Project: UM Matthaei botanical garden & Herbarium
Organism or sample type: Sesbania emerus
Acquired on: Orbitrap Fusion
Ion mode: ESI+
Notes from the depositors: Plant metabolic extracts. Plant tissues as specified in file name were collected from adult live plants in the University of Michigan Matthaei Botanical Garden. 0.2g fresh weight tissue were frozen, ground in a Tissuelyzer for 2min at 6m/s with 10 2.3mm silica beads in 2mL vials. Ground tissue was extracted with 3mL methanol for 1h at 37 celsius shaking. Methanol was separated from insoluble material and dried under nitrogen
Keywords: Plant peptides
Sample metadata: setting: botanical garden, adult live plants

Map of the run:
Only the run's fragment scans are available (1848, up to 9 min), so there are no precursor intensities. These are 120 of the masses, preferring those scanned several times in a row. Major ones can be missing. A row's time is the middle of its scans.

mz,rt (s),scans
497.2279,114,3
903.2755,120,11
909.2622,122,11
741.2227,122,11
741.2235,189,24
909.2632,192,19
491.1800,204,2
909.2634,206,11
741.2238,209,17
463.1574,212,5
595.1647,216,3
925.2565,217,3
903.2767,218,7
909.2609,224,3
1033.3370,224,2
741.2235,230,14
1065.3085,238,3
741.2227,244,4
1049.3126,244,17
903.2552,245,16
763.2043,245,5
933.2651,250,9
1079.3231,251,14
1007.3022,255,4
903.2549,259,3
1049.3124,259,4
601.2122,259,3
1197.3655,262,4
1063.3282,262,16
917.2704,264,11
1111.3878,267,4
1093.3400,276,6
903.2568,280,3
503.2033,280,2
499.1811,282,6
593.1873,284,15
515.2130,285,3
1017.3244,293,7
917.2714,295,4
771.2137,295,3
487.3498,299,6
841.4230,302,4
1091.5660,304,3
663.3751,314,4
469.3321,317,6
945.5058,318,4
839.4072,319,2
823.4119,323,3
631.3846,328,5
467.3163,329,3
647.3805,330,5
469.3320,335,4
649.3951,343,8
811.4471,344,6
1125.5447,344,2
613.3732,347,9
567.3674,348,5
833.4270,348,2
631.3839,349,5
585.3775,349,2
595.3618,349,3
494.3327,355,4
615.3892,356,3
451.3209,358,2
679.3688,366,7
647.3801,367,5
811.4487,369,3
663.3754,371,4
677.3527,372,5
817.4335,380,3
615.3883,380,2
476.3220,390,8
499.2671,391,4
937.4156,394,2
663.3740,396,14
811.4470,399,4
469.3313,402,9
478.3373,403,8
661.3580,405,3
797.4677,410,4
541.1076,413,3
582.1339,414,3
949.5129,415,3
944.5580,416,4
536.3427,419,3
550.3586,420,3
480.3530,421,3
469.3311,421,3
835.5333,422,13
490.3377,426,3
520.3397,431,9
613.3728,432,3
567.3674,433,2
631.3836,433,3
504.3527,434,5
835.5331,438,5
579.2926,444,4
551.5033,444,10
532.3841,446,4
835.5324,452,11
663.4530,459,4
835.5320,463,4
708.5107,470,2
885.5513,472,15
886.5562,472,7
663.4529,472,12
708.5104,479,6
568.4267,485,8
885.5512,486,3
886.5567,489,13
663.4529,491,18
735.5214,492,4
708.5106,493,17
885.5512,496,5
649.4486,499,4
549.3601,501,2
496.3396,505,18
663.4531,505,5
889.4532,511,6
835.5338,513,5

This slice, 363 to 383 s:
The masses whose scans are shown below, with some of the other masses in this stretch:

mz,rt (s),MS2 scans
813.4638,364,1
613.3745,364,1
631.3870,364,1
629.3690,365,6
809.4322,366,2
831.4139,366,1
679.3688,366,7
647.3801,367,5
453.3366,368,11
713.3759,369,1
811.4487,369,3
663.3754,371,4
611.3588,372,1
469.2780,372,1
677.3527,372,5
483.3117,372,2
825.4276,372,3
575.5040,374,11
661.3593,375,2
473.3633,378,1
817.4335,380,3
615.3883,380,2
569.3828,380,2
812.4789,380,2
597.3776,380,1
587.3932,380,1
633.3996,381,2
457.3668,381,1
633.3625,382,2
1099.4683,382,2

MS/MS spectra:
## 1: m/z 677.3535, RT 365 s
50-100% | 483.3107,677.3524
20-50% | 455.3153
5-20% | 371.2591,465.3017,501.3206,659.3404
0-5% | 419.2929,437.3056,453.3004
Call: Composition C36H53O12+; not identified further.
Peak assignments:
  677.3524 = precursor
  659.3404 = C36H51O11+
  501.3206 = C30H45O6+
  483.3107 = C30H43O5+
  465.3017 = C30H41O4+
  455.3153 = C29H43O4+
  453.3004 = C29H41O4+
  437.3056 = C29H41O3+
  419.2929 = C29H39O2+
  371.2591 = C24H35O3+

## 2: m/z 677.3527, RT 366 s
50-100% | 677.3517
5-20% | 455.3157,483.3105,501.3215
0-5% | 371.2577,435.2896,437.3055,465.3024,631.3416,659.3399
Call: Composition C36H53O12+; not identified further.
Peak assignments:
  677.3517 = precursor
  659.3399 = C36H51O11+
  501.3215 = C30H45O6+
  483.3105 = C30H43O5+
  455.3157 = C29H43O4+
  437.3055 = C29H41O3+
  435.2896 = C29H39O3+
  371.2577 = C24H35O3+

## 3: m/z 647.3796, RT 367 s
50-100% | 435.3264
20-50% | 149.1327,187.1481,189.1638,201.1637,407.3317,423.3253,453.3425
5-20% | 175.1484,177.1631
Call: Composition C36H55O10+; not identified further.
Peak assignments:
  435.3264 = C30H43O2+
  423.3253 = C29H43O2+
  407.3317 = C29H43O+
  201.1637 = C15H21+
  189.1638 = C14H21+
  187.1481 = C14H19+
  177.1631 = C13H21+
  175.1484 = C13H19+
  149.1327 = C11H17+

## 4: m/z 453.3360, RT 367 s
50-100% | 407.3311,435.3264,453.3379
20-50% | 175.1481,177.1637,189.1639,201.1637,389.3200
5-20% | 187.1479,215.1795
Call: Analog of Dysolenticin B (CC(C)=CC1C=C(C2CCC3(C)C4=CCC5C(C)(C)C(=O)CCC5(C)C4CCC23C)C(=O)O1); mass difference +2.0157, +H2. So [M+H]+ of C30H44O3. Treat the relationship as a lead only.
Peak assignments:
  453.3379 = precursor
  435.3264 = C30H43O2+
  407.3311 = C29H43O+
  389.3200 = C29H41+
  215.1795 = C16H23+
  201.1637 = C15H21+
  189.1639 = C14H21+
  187.1479 = C14H19+
  177.1637 = C13H21+
  175.1481 = C13H19+

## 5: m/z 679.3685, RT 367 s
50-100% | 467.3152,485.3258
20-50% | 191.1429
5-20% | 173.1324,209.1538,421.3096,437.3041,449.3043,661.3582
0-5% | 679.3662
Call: Likely formula C36H54O12 ([M+H]+, ion C36H55O12+).
Peak assignments:
  679.3662 = precursor
  661.3582 = C36H53O11+
  485.3258 = C30H45O5+
  467.3152 = C30H43O4+
  449.3043 = C30H41O3+
  437.3041 = C29H41O3+
  421.3096 = C29H41O2+
  209.1538 = C13H21O2+
  191.1429 = C13H19O+
  173.1324 = C13H17+

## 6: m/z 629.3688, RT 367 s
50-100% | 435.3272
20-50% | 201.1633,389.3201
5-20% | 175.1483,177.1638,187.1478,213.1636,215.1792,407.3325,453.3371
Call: Best ion formula, uncertain: C36H53O9+.
Peak assignments:
  453.3371 = C30H45O3+
  435.3272 = C30H43O2+
  407.3325 = C29H43O+
  389.3201 = C29H41+
  215.1792 = C16H23+
  213.1636 = C16H21+
  201.1633 = C15H21+
  187.1478 = C14H19+
  177.1638 = C13H21+
  175.1483 = C13H19+

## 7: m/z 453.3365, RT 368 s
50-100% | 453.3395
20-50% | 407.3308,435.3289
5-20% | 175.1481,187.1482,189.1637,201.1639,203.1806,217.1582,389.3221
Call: Precursor loses CH2O2 to 407.3308, CH2O2 + H2O to 389.3221.

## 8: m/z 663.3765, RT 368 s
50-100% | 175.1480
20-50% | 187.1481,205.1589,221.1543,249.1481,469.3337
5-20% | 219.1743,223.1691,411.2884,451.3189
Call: Best ion formula, uncertain: C36H55O11+. This scan alone may not settle the call.
Peak assignments:
  451.3189 = C30H43O3+
  411.2884 = C27H39O3+
  249.1481 = C15H21O3+
  223.1691 = C14H23O2+
  221.1543 = C14H21O2+
  219.1743 = C15H23O+
  205.1589 = C14H21O+
  187.1481 = C14H19+
  175.1480 = C13H19+

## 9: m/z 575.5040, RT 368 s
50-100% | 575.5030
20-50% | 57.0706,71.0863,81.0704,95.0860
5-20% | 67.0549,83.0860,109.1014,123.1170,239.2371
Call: Likely formula C37H68O5 ([M+H-H2O]+, ion C37H67O4+). Likely class: Glycerolipids.
Peak assignments:
  575.5030 = precursor
  239.2371 = C16H31O+
  123.1170 = C9H15+
  109.1014 = C8H13+
  95.0860 = C7H11+
  83.0860 = C6H11+
  81.0704 = C6H9+
  71.0863 = C5H11+
  67.0549 = C5H7+
  57.0706 = C4H9+

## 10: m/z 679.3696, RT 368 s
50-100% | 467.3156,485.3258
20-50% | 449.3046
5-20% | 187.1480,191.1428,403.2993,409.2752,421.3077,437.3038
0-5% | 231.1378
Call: Likely formula C36H54O12 ([M+H]+, ion C36H55O12+).
Peak assignments:
  485.3258 = C30H45O5+
  467.3156 = C30H43O4+
  449.3046 = C30H41O3+
  437.3038 = C29H41O3+
  409.2752 = C27H37O3+
  403.2993 = C29H39O+
  231.1378 = C15H19O2+
  191.1428 = C13H19O+
  187.1480 = C14H19+

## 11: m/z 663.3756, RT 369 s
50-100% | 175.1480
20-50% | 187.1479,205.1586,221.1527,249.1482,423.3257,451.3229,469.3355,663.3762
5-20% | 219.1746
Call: Best ion formula, uncertain: C36H55O11+. This scan alone may not settle the call.
Peak assignments:
  663.3762 = precursor
  423.3257 = C29H43O2+
  249.1482 = C15H21O3+
  221.1527 = C14H21O2+
  219.1746 = C15H23O+
  205.1586 = C14H21O+
  187.1479 = C14H19+
  175.1480 = C13H19+

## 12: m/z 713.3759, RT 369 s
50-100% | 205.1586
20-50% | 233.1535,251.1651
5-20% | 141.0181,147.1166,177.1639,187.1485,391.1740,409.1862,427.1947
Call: Fragments with one fitting formula: 147.1166 C11H15+. Candidate ion formulas, none certain: C36H57O14+, score 0.16.

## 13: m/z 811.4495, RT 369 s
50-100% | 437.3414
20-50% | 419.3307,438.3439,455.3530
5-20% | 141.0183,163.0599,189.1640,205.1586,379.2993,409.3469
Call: Likely formula C42H66O15 ([M+H]+, ion C42H67O15+).
Peak assignments:
  455.3530 = C30H47O3+
  437.3414 = C30H45O2+
  419.3307 = C30H43O+
  409.3469 = C29H45O+
  379.2993 = C27H39O+
  205.1586 = C14H21O+
  189.1640 = C14H21+
  163.0599 = C6H11O5+
  141.0183 = C6H5O4+
Structure candidates for C42H66O15 [M+H]+, most likely first:
  0.12 Azukisaponin III, CC1(C(=O)O)CCC2(C)CCC3(C)C(=CCC4C5(C)CCC(OC6OC(C(=O)O)C(O)C(O)C6OC6OC(CO)C(O)C(O)C6O)C(C)(CO)C5CCC43C)C2C1
  0.88 none of these

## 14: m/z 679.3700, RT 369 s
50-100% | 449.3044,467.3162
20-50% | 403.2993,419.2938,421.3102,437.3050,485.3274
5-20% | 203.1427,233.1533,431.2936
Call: Likely formula C36H54O12 ([M+H]+, ion C36H55O12+).
Peak assignments:
  485.3274 = C30H45O5+
  467.3162 = C30H43O4+
  449.3044 = C30H41O3+
  437.3050 = C29H41O3+
  421.3102 = C29H41O2+
  419.2938 = C29H39O2+
  403.2993 = C29H39O+
  233.1533 = C15H21O2+
  203.1427 = C14H19O+

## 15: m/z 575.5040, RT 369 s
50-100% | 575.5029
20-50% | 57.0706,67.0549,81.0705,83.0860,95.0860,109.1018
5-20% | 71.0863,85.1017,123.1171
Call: Likely formula C37H68O5 ([M+H-H2O]+, ion C37H67O4+). Likely class: Glycerolipids.
Peak assignments:
  575.5029 = precursor
  123.1171 = C9H15+
  109.1018 = C8H13+
  95.0860 = C7H11+
  85.1017 = C6H13+
  83.0860 = C6H11+
  81.0705 = C6H9+
  71.0863 = C5H11+
  67.0549 = C5H7+
  57.0706 = C4H9+

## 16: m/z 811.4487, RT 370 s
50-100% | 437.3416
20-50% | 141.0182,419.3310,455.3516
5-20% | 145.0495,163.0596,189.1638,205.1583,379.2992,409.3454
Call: Likely formula C42H66O15 ([M+H]+, ion C42H67O15+).
Peak assignments:
  455.3516 = C30H47O3+
  437.3416 = C30H45O2+
  419.3310 = C30H43O+
  409.3454 = C29H45O+
  379.2992 = C27H39O+
  205.1583 = C14H21O+
  189.1638 = C14H21+
  163.0596 = C6H11O5+
  145.0495 = C6H9O4+
  141.0182 = C6H5O4+
Structure candidates for C42H66O15 [M+H]+, most likely first:
  0.12 Azukisaponin III, CC1(C(=O)O)CCC2(C)CCC3(C)C(=CCC4C5(C)CCC(OC6OC(C(=O)O)C(O)C(O)C6OC6OC(CO)C(O)C(O)C6O)C(C)(CO)C5CCC43C)C2C1
  0.88 none of these

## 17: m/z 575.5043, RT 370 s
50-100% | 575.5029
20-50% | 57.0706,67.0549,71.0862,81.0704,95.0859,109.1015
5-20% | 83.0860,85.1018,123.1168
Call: Likely formula C37H68O5 ([M+H-H2O]+, ion C37H67O4+). Likely class: Glycerolipids.
Peak assignments:
  575.5029 = precursor
  123.1168 = C9H15+
  109.1015 = C8H13+
  95.0859 = C7H11+
  85.1018 = C6H13+
  83.0860 = C6H11+
  81.0704 = C6H9+
  71.0862 = C5H11+
  67.0549 = C5H7+
  57.0706 = C4H9+

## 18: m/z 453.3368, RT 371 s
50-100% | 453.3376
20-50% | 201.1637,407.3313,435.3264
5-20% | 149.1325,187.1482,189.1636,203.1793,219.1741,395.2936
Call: Composition C30H45O3+; not identified further. Likely class: Prenol lipids. Possibly formed in the source.
Peak assignments:
  453.3376 = precursor
  435.3264 = C30H43O2+
  407.3313 = C29H43O+
  395.2936 = C27H39O2+
  219.1741 = C15H23O+
  203.1793 = C15H23+
  201.1637 = C15H21+
  189.1636 = C14H21+
  187.1482 = C14H19+
  149.1325 = C11H17+

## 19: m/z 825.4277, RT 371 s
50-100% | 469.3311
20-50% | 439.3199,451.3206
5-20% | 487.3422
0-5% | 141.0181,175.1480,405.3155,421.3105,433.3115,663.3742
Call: Likely formula C42H64O16 ([M+H]+, ion C42H65O16+). Likely class: Prenol lipids.
Peak assignments:
  663.3742 = C36H55O11+
  487.3422 = C30H47O5+
  469.3311 = C30H45O4+
  451.3206 = C30H43O3+
  439.3199 = C29H43O3+
  433.3115 = C30H41O2+
  141.0181 = C6H5O4+

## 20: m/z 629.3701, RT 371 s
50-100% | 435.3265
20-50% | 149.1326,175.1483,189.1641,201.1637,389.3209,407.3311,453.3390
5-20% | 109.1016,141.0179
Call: Best ion formula, uncertain: C36H53O9+.
Peak assignments:
  435.3265 = C30H43O2+
  407.3311 = C29H43O+
  389.3209 = C29H41+
  201.1637 = C15H21+
  189.1641 = C14H21+
  175.1483 = C13H19+
  149.1326 = C11H17+
  141.0179 = C6H5O4+
  109.1016 = C8H13+

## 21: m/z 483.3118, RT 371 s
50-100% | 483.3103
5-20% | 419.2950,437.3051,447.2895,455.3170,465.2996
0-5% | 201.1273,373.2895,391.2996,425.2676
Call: Precursor loses CO to 455.3170, CH2O2 + H2O to 419.2950. Candidate ion formulas, none certain: C30H43O5+, score 0.83. If C30H43O5+: assigned product ions: 465.2996 C30H41O4+, 455.3170 C29H43O4+, 447.2895 C30H39O3+, 437.3051 C29H41O3+, 425.2676 C27H37O4+, 419.2950 C29H39O2+, 391.2996 C28H39O+, 373.2895 C28H37+, 201.1273 C14H17O+.

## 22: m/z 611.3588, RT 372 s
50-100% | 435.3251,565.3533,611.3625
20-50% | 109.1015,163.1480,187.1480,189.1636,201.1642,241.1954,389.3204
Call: Precursor loses CH2O2 to 565.3533. Candidate ion formulas, none certain: C36H51O8+, score 0.72. Top candidate: [M+H]+ of C36H50O8. If C36H51O8+: peaks explained: 565.3533 C35H49O6+, 435.3251 C30H43O2+, 389.3204 C29H41+, 241.1954 C18H25+, 201.1642 C15H21+, 189.1636 C14H21+, 187.1480 C14H19+, 163.1480 C12H19+, 109.1015 C8H13+.

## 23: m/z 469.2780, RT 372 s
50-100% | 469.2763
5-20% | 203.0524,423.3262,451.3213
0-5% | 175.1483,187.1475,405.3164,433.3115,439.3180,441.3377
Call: Not annotated.

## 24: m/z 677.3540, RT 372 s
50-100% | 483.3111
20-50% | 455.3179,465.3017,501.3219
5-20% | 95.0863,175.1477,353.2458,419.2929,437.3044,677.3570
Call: Composition C36H53O12+; not identified further.
Peak assignments:
  677.3570 = precursor
  501.3219 = C30H45O6+
  483.3111 = C30H43O5+
  465.3017 = C30H41O4+
  437.3044 = C29H41O3+
  419.2929 = C29H39O2+
  175.1477 = C13H19+
  95.0863 = C7H11+

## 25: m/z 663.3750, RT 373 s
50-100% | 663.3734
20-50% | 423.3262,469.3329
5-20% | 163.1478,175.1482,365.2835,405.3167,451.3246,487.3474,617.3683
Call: Likely formula C36H54O11 ([M+H]+, ion C36H55O11+).
Peak assignments:
  663.3734 = precursor
  617.3683 = C35H53O9+
  469.3329 = C30H45O4+
  423.3262 = C29H43O2+
  405.3167 = C29H41O+
  365.2835 = C26H37O+
  175.1482 = C13H19+
  163.1478 = C12H19+

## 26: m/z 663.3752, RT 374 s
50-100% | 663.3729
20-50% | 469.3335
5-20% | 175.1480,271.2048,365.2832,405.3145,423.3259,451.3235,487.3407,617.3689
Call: Likely formula C36H54O11 ([M+H]+, ion C36H55O11+).
Peak assignments:
  663.3729 = precursor
  617.3689 = C35H53O9+
  487.3407 = C30H47O5+
  423.3259 = C29H43O2+
  405.3145 = C29H41O+
  365.2832 = C26H37O+
  271.2048 = C19H27O+
  175.1480 = C13H19+

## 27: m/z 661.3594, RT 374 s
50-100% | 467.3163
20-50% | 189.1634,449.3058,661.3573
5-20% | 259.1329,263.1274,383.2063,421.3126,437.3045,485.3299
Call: Composition C36H53O11+; not identified further.
Peak assignments:
  661.3573 = precursor
  467.3163 = C30H43O4+
  449.3058 = C30H41O3+
  437.3045 = C29H41O3+
  383.2063 = C20H31O7+
  263.1274 = C15H19O4+
  259.1329 = C16H19O3+
  189.1634 = C14H21+

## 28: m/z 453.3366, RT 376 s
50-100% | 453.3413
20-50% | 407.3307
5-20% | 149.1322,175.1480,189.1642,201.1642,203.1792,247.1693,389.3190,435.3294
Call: Precursor loses CH2O2 to 407.3307. Fragments with one fitting formula: 149.1322 C11H17+.

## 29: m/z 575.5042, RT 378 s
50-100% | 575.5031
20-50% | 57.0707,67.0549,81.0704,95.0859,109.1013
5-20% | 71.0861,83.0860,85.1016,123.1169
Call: Likely formula C37H68O5 ([M+H-H2O]+, ion C37H67O4+). Likely class: Glycerolipids.
Peak assignments:
  575.5031 = precursor
  123.1169 = C9H15+
  109.1013 = C8H13+
  95.0859 = C7H11+
  85.1016 = C6H13+
  83.0860 = C6H11+
  81.0704 = C6H9+
  71.0861 = C5H11+
  67.0549 = C5H7+
  57.0707 = C4H9+

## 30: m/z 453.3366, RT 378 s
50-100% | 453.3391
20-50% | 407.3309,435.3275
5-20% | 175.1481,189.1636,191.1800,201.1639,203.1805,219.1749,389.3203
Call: Composition C30H45O3+; not identified further. Likely class: Prenol lipids. Possibly formed in the source.
Peak assignments:
  453.3391 = precursor
  435.3275 = C30H43O2+
  407.3309 = C29H43O+
  389.3203 = C29H41+
  219.1749 = C15H23O+
  201.1639 = C15H21+
  191.1800 = C14H23+
  189.1636 = C14H21+
  175.1481 = C13H19+

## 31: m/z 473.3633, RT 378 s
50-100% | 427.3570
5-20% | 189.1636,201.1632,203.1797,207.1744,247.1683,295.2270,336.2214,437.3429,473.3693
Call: Level 3: C30H48O4 | [M+H]+ | Hederagenin or isomer | CC1(C)CCC2(C(=O)O)CCC3(C)C(=CCC4C5(C)CCC(O)C(C)(CO)C5CCC43C)C2C1. (Lipids and lipid-like molecules / Prenol lipids).
Peak assignments:
  437.3429 = C30H45O2+
  427.3570 = C29H47O2+
  247.1683 = C16H23O2+
  207.1744 = C14H23O+
  203.1797 = C15H23+
  201.1632 = C15H21+
  189.1636 = C14H21+

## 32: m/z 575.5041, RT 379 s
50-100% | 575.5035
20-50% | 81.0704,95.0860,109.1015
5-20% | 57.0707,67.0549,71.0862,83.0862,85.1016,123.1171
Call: Likely formula C37H68O5 ([M+H-H2O]+, ion C37H67O4+). Likely class: Glycerolipids.
Peak assignments:
  575.5035 = precursor
  123.1171 = C9H15+
  109.1015 = C8H13+
  95.0860 = C7H11+
  85.1016 = C6H13+
  83.0862 = C6H11+
  81.0704 = C6H9+
  71.0862 = C5H11+
  67.0549 = C5H7+
  57.0707 = C4H9+

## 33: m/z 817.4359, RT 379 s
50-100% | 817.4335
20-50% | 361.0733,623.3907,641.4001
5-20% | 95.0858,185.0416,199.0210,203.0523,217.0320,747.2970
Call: Likely Wedelin, CC1(C)CCC2(C(=O)OC3OC(CO)C(O)C(O)C3O)CCC3(C)C(=CCC4C5(C)CCC(OC6OC(C(=O)O)C(O)C(O)C6O)C(C)(C)C5CCC43C)C2C1 or a close isomer (C42H66O14, [M+Na]+). Likely class: Prenol lipids.
Peak assignments:
  817.4335 = precursor
  641.4001 = C36H58NaO8+
  623.3907 = C36H56NaO7+
  361.0733 = C12H18NaO11+
  217.0320 = C6H10NaO7+
  203.0523 = C6H12NaO6+
  199.0210 = C6H8NaO6+
  185.0416 = C6H10NaO5+
  95.0858 = C7H11+
Structure candidates for C42H66O14 [M+Na]+, most likely first:
  0.06 Wedelin, CC1(C)CCC2(C(=O)OC3OC(CO)C(O)C(O)C3O)CCC3(C)C(=CCC4C5(C)CCC(OC6OC(C(=O)O)C(O)C(O)C6O)C(C)(C)C5CCC43C)C2C1
  0.04 CC1CCC2(C(=O)OC3OC(CO)C(O)C(O)C3O)CCC3(C)C(=CCC4C5(C)CCC(OC6OC(C(=O)O)C(O)C(O)C6O)C(C)(C)C5CCC43C)C2C1C
  0.90 none of these

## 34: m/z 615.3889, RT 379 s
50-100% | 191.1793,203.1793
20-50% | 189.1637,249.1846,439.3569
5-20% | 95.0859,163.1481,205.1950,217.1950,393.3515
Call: Tentatively Calenduloside E, CC1(C)CCC2(C(=O)O)CCC3(C)C(=CCC4C5(C)CCC(OC6OC(C(=O)O)C(O)C(O)C6O)C(C)(C)C5CCC43C)C2C1 or a related isomer (C36H56O9, [M+H-H2O]+).
Peak assignments:
  439.3569 = C30H47O2+
  393.3515 = C29H45+
  249.1846 = C16H25O2+
  217.1950 = C16H25+
  205.1950 = C15H25+
  203.1793 = C15H23+
  191.1793 = C14H23+
  189.1637 = C14H21+
  163.1481 = C12H19+
  95.0859 = C7H11+

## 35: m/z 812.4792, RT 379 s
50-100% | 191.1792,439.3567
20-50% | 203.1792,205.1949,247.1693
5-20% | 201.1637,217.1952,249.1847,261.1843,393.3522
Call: Appears at about the same time as scan 33, and the two masses fit one molecule, C42H66O14, as [M+Na]+ there and [M+NH4]+ here. So this ion is probably C42H70NO14+.
Peak assignments:
  439.3567 = C30H47O2+
  393.3522 = C29H45+
  261.1843 = C17H25O2+
  249.1847 = C16H25O2+
  247.1693 = C16H23O2+
  217.1952 = C16H25+
  205.1949 = C15H25+
  203.1792 = C15H23+
  201.1637 = C15H21+
  191.1792 = C14H23+
Structure candidates for C42H66O14 [M+NH4]+, most likely first:
  0.07 Calendulaglycoside E, CC1(C)CCC2(C(=O)O)CCC3(C)C(=CCC4C5(C)CCC(OC6OC(C(=O)O)C(OC7OC(CO)C(O)C(O)C7O)C(O)C6O)C(C)(C)C5CCC43C)C2C1
  0.04 CC1(C)CCC2(C(=O)O)CCC3(C)C(=CCC4C5(C)CCC(OC6OC(CO)C(O)C(O)C6OC6OC(C(=O)O)C(O)C(O)C6O)C(C)(C)C5CCC43C)C2C1
  0.89 none of these

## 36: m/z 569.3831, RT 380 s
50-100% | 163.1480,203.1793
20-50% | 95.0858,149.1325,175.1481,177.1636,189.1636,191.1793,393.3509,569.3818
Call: Composition C35H53O6+; not identified further.
Peak assignments:
  569.3818 = precursor
  393.3509 = C29H45+
  203.1793 = C15H23+
  191.1793 = C14H23+
  189.1636 = C14H21+
  177.1636 = C13H21+
  175.1481 = C13H19+
  163.1480 = C12H19+
  149.1325 = C11H17+
  95.0858 = C7H11+
Structure candidates for C35H52O6 [M+H]+, most likely first:
  0.13 Cc1oc(=O)oc1COC(=O)C12CCC(C)C(C)C1C1=CCC3C4(C)CCC(O)C(C)(C)C4CCC3(C)C1(C)CC2
  0.04 C=C(C)C1CCC2(C(=O)OCc3oc(=O)oc3C)CCC3(C)C(CCC4C5(C)CCC(O)C(C)(C)C5CCC43C)C12
  0.83 none of these

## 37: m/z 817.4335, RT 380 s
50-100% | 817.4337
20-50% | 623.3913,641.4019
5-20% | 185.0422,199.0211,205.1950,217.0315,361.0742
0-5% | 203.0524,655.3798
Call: Tentative: Wedelin (C42H66O14, [M+Na]+), CC1(C)CCC2(C(=O)OC3OC(CO)C(O)C(O)C3O)CCC3(C)C(=CCC4C5(C)CCC(OC6OC(C(=O)O)C(O)C(O)C6O)C(C)(C)C5CCC43C)C2C1, or a close isomer. Belongs to Lipids and lipid-like molecules / Prenol lipids.
Peak assignments:
  817.4337 = precursor
  641.4019 = C36H58NaO8+
  623.3913 = C36H56NaO7+
  217.0315 = C6H10NaO7+
  205.1950 = C15H25+
  199.0211 = C6H8NaO6+
  185.0422 = C6H10NaO5+

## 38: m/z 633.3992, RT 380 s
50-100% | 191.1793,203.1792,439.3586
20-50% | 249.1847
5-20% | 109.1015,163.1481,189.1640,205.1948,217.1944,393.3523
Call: Comes out with scan 34, and the two masses fit one molecule, C36H56O9, as [M+H-H2O]+ there and [M+H]+ here. Likely Calenduloside E, CC1(C)CCC2(C(=O)O)CCC3(C)C(=CCC4C5(C)CCC(OC6OC(C(=O)O)C(O)C(O)C6O)C(C)(C)C5CCC43C)C2C1 or a close isomer (C36H56O9, [M+H]+). Likely class: Prenol lipids.
Peak assignments:
  439.3586 = C30H47O2+
  393.3523 = C29H45+
  249.1847 = C16H25O2+
  217.1944 = C16H25+
  205.1948 = C15H25+
  203.1792 = C15H23+
  191.1793 = C14H23+
  189.1640 = C14H21+
  163.1481 = C12H19+
  109.1015 = C8H13+

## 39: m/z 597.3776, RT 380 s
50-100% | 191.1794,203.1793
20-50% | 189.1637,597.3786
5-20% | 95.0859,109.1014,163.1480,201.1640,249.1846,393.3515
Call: Comes out with scan 38, and the two masses fit one molecule, C36H56O9, as [M+H]+ there and [M+H-2H2O]+ here. The ion is then C36H53O7+.
Peak assignments:
  597.3786 = precursor
  393.3515 = C29H45+
  249.1846 = C16H25O2+
  203.1793 = C15H23+
  201.1640 = C15H21+
  191.1794 = C14H23+
  189.1637 = C14H21+
  163.1480 = C12H19+
  109.1014 = C8H13+
  95.0859 = C7H11+

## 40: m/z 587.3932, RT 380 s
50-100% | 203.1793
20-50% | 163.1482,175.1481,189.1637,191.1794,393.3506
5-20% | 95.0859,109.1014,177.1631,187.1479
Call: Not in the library, but it fragments like a known compound (CC(=O)OCC1(C)C(OC(C)=O)CCC2(C)CC3CCC4=C(CC(=O)C5C4(C)CCC(OC(C)=O)C5(C)C)CC3(C)CC21) offset by -12.0000 = -C. That gives C35H54O7 ([M+H]+). The formula is firmer than the structure.
Peak assignments:
  393.3506 = C29H45+
  203.1793 = C15H23+
  191.1794 = C14H23+
  189.1637 = C14H21+
  187.1479 = C14H19+
  177.1631 = C13H21+
  175.1481 = C13H19+
  163.1482 = C12H19+
  109.1014 = C8H13+
  95.0859 = C7H11+

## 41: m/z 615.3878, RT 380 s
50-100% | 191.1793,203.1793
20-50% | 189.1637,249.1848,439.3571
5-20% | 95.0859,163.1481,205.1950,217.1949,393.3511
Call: Appears at about the same time as scan 38, and together they fit one molecule, C36H56O9, as [M+H]+ there and [M+H-H2O]+ here. Tentatively Calenduloside E, CC1(C)CCC2(C(=O)O)CCC3(C)C(=CCC4C5(C)CCC(OC6OC(C(=O)O)C(O)C(O)C6O)C(C)(C)C5CCC43C)C2C1 or a related isomer (C36H56O9, [M+H-H2O]+).
Peak assignments:
  439.3571 = C30H47O2+
  393.3511 = C29H45+
  249.1848 = C16H25O2+
  217.1949 = C16H25+
  205.1950 = C15H25+
  203.1793 = C15H23+
  191.1793 = C14H23+
  189.1637 = C14H21+
  163.1481 = C12H19+
  95.0859 = C7H11+

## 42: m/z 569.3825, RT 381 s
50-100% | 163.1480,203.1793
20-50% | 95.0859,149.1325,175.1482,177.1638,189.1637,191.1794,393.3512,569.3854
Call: Comes out with scan 40, and together they fit one molecule, C35H54O7, as [M+H]+ there and [M+H-H2O]+ here. That would make the ion C35H53O6+.
Peak assignments:
  569.3854 = precursor
  203.1793 = C15H23+
  191.1794 = C14H23+
  189.1637 = C14H21+
  177.1638 = C13H21+
  175.1482 = C13H19+
  163.1480 = C12H19+
  149.1325 = C11H17+
  95.0859 = C7H11+

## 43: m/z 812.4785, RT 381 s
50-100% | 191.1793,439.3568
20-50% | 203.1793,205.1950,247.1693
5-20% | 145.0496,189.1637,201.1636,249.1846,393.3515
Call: Appears at about the same time as scan 33, and together they fit one molecule, C42H66O14, as [M+Na]+ there and [M+NH4]+ here. So this ion is probably C42H70NO14+.
Peak assignments:
  439.3568 = C30H47O2+
  393.3515 = C29H45+
  249.1846 = C16H25O2+
  247.1693 = C16H23O2+
  205.1950 = C15H25+
  203.1793 = C15H23+
  201.1636 = C15H21+
  191.1793 = C14H23+
  189.1637 = C14H21+
  145.0496 = C6H9O4+
Structure candidates for C42H66O14 [M+NH4]+, most likely first:
  0.07 Calendulaglycoside E, CC1(C)CCC2(C(=O)O)CCC3(C)C(=CCC4C5(C)CCC(OC6OC(C(=O)O)C(OC7OC(CO)C(O)C(O)C7O)C(O)C6O)C(C)(C)C5CCC43C)C2C1
  0.04 CC1(C)CCC2(C(=O)O)CCC3(C)C(=CCC4C5(C)CCC(OC6OC(CO)C(O)C(O)C6OC6OC(C(=O)O)C(O)C(O)C6O)C(C)(C)C5CCC43C)C2C1
  0.89 none of these

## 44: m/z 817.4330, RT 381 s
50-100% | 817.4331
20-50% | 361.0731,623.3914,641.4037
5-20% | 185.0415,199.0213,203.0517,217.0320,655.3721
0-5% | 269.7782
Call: Likely Wedelin, CC1(C)CCC2(C(=O)OC3OC(CO)C(O)C(O)C3O)CCC3(C)C(=CCC4C5(C)CCC(OC6OC(C(=O)O)C(O)C(O)C6O)C(C)(C)C5CCC43C)C2C1 or a close isomer (C42H66O14, [M+Na]+). Likely class: Prenol lipids.
Peak assignments:
  817.4331 = precursor
  641.4037 = C36H58NaO8+
  623.3914 = C36H56NaO7+
  361.0731 = C12H18NaO11+
  217.0320 = C6H10NaO7+
  203.0517 = C6H12NaO6+
  199.0213 = C6H8NaO6+
  185.0415 = C6H10NaO5+
Structure candidates for C42H66O14 [M+Na]+, most likely first:
  0.06 Wedelin, CC1(C)CCC2(C(=O)OC3OC(CO)C(O)C(O)C3O)CCC3(C)C(=CCC4C5(C)CCC(OC6OC(C(=O)O)C(O)C(O)C6O)C(C)(C)C5CCC43C)C2C1
  0.04 CC1CCC2(C(=O)OC3OC(CO)C(O)C(O)C3O)CCC3(C)C(=CCC4C5(C)CCC(OC6OC(C(=O)O)C(O)C(O)C6O)C(C)(C)C5CCC43C)C2C1C
  0.90 none of these

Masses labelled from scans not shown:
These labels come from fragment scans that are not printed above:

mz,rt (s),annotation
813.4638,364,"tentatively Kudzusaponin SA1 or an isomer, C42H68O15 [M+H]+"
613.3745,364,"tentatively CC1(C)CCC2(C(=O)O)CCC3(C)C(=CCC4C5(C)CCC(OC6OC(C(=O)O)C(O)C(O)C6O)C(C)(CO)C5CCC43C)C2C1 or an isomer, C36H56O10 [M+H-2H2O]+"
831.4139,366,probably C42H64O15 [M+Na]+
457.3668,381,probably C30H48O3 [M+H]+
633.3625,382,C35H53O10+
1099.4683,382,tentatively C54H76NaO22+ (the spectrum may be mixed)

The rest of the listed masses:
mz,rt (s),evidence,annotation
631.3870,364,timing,probably [M+H-H2O]+ of the molecule that gives 613.3745 (C36H56O10)
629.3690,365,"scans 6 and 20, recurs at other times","tentatively C36H53O9+ (perhaps background, or a peak's tail)"
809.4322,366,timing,probably [M+H]+ of the molecule that gives 831.4139 (C42H64O15)
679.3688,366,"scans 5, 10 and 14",probably C36H54O12 [M+H]+
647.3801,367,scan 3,C36H55O10+
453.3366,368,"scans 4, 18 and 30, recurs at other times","probably C30H44O3 [M+H]+ (perhaps background, or a peak's tail)"
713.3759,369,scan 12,unknown
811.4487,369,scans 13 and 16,probably C42H66O15 [M+H]+
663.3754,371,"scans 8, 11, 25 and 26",probably C36H54O11 [M+H]+
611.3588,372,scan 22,unknown
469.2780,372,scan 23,unknown
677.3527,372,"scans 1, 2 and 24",C36H53O12+
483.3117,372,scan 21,unknown
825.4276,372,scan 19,probably C42H64O16 [M+H]+
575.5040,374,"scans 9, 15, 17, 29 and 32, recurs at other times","probably C37H68O5 [M+H-H2O]+ (perhaps background, or a peak's tail)"
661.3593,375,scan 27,C36H53O11+
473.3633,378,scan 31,"tentatively Hederagenin or an isomer, C30H48O4 [M+H]+"
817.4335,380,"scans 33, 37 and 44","likely Wedelin or an isomer, C42H66O14 [M+Na]+"
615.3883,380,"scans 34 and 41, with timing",probably [M+H-H2O]+ of the molecule that gives 633.3996 (likely Calenduloside E or an isomer)
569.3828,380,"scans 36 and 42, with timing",probably [M+H-H2O]+ of the molecule that gives 587.3932 (C35H54O7)
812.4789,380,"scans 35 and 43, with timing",probably [M+NH4]+ of the molecule that gives 817.4335 (likely Wedelin or an isomer)
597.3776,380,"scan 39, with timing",probably [M+H-2H2O]+ of the molecule that gives 633.3996 (likely Calenduloside E or an isomer)
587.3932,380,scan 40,probably C35H54O7 [M+H]+
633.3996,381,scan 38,"likely Calenduloside E or an isomer, C36H56O9 [M+H]+"

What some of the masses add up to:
- At 364 s, 2 masses probably come from one molecule, tentatively CC1(C)CCC2(C(=O)O)CCC3(C)C(=CCC4C5(C)CCC(OC6OC(C(=O)O)C(O)C(O)C6O)C(C)(CO)C5CCC43C)C2C1 or an isomer (C36H56O10): 613.3745 [M+H-2H2O]+ and 631.3870 [M+H-H2O]+.
- At 366 s, 2 masses probably come from one molecule, C42H64O15: 831.4139 [M+Na]+ and 809.4322 [M+H]+.
- At 380 s, 2 masses probably come from one molecule, likely Wedelin or an isomer (C42H66O14): 817.4335 [M+Na]+ and 812.4789 [M+NH4]+.
- At 380 s, 2 masses probably come from one molecule, C35H54O7: 587.3932 [M+H]+ and 569.3828 [M+H-H2O]+.
- At 381 s, 3 masses probably come from one molecule, likely Calenduloside E or an isomer (C36H56O9): 633.3996 [M+H]+, 615.3883 [M+H-H2O]+ and 597.3776 [M+H-2H2O]+.